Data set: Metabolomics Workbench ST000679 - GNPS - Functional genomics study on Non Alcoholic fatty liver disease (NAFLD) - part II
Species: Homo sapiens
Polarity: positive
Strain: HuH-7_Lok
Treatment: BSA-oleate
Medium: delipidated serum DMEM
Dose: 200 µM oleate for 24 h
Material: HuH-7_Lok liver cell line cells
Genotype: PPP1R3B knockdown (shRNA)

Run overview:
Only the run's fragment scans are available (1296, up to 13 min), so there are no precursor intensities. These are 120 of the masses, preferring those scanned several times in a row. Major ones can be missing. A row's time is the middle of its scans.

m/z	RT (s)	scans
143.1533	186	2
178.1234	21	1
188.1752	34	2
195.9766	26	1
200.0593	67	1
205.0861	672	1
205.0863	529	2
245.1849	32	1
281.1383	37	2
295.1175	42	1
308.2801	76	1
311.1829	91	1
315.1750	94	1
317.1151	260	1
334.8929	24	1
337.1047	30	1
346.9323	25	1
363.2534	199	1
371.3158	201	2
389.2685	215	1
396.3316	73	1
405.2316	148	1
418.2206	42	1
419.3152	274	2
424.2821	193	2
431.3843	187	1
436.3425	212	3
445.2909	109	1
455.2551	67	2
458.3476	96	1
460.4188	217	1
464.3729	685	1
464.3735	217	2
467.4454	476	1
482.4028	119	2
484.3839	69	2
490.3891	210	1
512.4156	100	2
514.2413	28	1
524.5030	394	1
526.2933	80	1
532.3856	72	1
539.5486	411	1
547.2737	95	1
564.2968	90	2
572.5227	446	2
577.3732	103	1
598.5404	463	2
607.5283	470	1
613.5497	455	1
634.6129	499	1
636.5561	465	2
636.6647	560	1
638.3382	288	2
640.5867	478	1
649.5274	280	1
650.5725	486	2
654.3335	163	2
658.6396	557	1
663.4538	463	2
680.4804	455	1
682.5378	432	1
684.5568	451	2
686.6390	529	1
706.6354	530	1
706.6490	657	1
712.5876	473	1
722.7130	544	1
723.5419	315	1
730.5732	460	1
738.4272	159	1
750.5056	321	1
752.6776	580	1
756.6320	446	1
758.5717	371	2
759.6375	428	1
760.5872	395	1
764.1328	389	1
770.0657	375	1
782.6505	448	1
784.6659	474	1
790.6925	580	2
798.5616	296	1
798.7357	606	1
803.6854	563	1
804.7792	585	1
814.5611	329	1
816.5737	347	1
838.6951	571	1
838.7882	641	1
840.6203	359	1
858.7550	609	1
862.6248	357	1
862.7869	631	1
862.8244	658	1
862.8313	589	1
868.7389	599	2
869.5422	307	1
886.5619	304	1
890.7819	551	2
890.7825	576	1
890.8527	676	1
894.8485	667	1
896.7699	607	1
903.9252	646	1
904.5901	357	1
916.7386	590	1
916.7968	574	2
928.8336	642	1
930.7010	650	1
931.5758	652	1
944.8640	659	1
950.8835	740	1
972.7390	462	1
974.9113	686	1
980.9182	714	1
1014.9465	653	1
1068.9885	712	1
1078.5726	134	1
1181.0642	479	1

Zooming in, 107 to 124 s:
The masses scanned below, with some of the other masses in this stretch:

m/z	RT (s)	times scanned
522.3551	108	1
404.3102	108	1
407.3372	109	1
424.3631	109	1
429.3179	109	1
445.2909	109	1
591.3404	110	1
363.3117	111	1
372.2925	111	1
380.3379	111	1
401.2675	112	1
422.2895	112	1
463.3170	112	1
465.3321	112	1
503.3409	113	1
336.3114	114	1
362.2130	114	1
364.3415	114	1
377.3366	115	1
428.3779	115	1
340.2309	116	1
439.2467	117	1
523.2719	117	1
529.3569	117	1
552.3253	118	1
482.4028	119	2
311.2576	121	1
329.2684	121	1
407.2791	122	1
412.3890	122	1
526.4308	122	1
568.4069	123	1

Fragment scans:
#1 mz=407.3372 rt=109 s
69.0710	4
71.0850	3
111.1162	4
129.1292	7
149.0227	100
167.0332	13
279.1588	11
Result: Tentative composition C22H47O6+. This ion alone may not settle the call.

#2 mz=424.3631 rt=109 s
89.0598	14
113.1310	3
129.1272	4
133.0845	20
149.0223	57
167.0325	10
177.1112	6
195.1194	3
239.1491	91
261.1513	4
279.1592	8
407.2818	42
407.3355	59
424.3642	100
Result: Precursor loses NH3 to 407.3355. [M+NH4]+ of C22H46O6; probably Laureth-5, CCCCCCCCCCCCOCCOCCOCCOCCOCCO or a near isomer. Class: Organooxygen compounds. This scan alone may not settle the call.

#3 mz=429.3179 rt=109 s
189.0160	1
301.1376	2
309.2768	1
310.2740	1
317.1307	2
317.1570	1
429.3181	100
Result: Appears at about the same time as scan 2, and the two masses fit one molecule, C22H46O6, as [M+NH4]+ there and [M+Na]+ here. So this ion is probably C22H46NaO6+.

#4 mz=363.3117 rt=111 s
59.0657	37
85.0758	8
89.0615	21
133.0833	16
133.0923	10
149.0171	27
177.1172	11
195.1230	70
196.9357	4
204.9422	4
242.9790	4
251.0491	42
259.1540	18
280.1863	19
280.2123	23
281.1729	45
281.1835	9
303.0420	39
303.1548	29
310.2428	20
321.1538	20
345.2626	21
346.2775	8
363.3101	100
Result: Tentative composition C20H43O5+. This scan alone may not settle the call.

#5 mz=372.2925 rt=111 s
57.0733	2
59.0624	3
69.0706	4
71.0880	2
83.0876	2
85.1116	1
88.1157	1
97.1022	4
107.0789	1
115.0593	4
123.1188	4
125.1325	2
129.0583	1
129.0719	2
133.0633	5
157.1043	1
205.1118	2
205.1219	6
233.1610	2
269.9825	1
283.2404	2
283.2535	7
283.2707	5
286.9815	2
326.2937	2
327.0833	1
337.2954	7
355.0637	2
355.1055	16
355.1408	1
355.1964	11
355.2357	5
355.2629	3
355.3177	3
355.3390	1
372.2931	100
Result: Small ions: 125.1325 C9H17+, 97.1022 C7H13+, 69.0706 C5H9+. No confident formula. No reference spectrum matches.

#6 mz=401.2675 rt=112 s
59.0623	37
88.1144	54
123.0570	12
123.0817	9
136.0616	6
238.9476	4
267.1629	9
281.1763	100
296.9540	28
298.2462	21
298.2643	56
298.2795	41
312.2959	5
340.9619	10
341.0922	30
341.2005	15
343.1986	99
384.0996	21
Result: Tentative composition C20H42KO5+. This ion alone may not settle the call.

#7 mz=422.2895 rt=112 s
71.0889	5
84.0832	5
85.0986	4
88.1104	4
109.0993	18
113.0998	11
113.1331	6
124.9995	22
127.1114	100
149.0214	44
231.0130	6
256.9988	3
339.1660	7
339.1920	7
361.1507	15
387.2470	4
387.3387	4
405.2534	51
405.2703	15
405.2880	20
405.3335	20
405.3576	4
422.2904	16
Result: Tentative composition C24H40NO5+. This scan alone may not settle the call.

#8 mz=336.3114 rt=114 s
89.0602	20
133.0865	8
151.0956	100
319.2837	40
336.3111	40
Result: Precursor loses NH3 to 319.2837. [M+NH4]+ of C18H38O4; probably Triethylene Glycol Monododecyl Ether, CCCCCCCCCCCCOCCOCCOCCO or a near isomer. Class: Organooxygen compounds.

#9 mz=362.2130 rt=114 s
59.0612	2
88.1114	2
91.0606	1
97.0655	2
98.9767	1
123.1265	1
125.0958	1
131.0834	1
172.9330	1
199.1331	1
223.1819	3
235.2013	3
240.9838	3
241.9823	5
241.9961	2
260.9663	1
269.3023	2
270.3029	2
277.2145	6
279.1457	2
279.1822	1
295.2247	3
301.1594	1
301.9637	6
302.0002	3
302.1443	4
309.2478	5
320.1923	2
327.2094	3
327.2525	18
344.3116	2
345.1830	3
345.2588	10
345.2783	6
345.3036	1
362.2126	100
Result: Ion formula C19H33NNaO2S+; adduct and structure open. This ion alone may not settle the call.

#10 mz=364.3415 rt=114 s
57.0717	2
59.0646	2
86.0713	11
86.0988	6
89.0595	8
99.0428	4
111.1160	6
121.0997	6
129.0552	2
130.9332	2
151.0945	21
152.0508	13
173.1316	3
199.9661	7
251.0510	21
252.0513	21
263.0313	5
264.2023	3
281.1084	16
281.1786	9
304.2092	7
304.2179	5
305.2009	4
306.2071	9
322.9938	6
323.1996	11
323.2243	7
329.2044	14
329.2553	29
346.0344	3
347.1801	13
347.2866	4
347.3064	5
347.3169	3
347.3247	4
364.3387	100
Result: Small ions: 129.0552 C6H9O3+, 111.1160 C8H15+, 89.0595 C4H9O2+. No confident formula. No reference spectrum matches.

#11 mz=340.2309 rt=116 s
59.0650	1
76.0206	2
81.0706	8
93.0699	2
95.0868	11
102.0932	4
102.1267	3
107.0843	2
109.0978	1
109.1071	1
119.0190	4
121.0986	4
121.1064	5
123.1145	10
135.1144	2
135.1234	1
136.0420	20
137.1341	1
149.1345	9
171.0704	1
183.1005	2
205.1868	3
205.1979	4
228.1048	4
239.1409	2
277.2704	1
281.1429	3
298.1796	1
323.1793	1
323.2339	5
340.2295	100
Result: Small ions: 93.0699 C7H9+, 81.0706 C6H9+. No confident formula. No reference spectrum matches.

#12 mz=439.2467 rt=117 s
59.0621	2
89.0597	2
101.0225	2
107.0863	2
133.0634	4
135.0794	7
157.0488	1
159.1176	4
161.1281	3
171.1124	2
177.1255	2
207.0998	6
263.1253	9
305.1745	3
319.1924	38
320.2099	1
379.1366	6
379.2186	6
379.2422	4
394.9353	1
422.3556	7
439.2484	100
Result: Small ions: 159.1176 C12H15+, 107.0863 C8H11+, 89.0597 C4H9O2+. No confident formula. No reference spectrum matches.

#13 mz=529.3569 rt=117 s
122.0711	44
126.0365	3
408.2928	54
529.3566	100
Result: Assigned ions: 408.2928 C24H42NO2S+, 126.0365 C6H8NS+, 122.0711 C6H8N3+. Ion C30H49N4O2S+, likely [M]+ of C30H49N4O2S; structure open. Class: Diazines.
Possible structures for C30H49N4O2S [M]+ (probability):
CCCCCCCCC=CCCCCCCCC(=O)OCCc1sc[n+](Cc2cnc(C)nc2N)c1C (in silico) (0.14)
none of these (0.86)

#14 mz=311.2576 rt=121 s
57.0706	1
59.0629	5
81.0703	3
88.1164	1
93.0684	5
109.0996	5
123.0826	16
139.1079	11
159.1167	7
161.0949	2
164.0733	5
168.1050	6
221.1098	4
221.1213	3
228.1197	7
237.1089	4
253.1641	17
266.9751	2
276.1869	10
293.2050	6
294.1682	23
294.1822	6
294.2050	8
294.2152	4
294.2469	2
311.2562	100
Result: Tentative composition C19H35O3+. This scan alone may not settle the call.

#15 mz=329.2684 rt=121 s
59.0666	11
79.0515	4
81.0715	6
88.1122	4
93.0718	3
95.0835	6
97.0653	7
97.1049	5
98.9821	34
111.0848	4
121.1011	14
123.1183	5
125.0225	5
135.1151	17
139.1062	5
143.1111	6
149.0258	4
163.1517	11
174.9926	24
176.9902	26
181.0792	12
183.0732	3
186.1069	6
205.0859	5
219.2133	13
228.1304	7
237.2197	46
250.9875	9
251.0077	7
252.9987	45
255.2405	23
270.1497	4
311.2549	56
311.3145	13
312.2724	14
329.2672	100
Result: Ion formula C19H37O4+; adduct and structure open. This scan alone may not settle the call.

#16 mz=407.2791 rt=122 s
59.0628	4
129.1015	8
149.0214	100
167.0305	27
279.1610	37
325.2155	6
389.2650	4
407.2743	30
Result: Ion formula C24H39O5+; adduct and structure open. This ion alone may not settle the call. Much of the strong signal is not assigned to this ion.

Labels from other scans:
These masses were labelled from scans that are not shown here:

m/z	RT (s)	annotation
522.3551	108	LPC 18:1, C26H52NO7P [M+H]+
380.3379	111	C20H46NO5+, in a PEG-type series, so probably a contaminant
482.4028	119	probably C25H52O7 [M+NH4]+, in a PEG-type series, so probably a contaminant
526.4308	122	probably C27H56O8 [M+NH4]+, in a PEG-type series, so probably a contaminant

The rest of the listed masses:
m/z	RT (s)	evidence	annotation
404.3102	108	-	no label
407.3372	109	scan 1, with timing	probably [M+H]+ of the molecule that gives 424.3631 (likely Laureth-5 or an isomer), usually a lab contaminant
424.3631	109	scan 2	likely Laureth-5 or an isomer, C22H46O6 [M+NH4]+, usually a lab contaminant
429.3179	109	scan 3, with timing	probably [M+Na]+ of the molecule that gives 424.3631 (likely Laureth-5 or an isomer), usually a lab contaminant
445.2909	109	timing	probably [M+K]+ of the molecule that gives 424.3631 (likely Laureth-5 or an isomer), usually a lab contaminant
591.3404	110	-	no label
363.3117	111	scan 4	tentatively C20H43O5+
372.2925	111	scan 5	no label
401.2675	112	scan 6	tentatively C20H42KO5+
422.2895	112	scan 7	tentatively C24H40NO5+
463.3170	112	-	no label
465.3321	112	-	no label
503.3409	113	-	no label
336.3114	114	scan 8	likely Triethylene Glycol Monododecyl Ether or an isomer, C18H38O4 [M+NH4]+, usually a lab contaminant
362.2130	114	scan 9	probably C19H33NNaO2S+
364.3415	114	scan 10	no label
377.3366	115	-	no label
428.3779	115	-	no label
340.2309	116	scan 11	no label
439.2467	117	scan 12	no label
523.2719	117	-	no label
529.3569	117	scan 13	probably C30H49N4O2S [M]+
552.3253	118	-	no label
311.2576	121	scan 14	tentatively C19H35O3+
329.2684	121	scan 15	probably C19H37O4+
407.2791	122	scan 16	probably C24H39O5+ (the spectrum may be mixed)
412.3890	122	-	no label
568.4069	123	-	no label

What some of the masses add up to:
- At 109 s, 4 masses probably come from one molecule, likely Laureth-5 or an isomer (C22H46O6), usually a lab contaminant: 424.3631 [M+NH4]+, 407.3372 [M+H]+, 429.3179 [M+Na]+ and 445.2909 [M+K]+.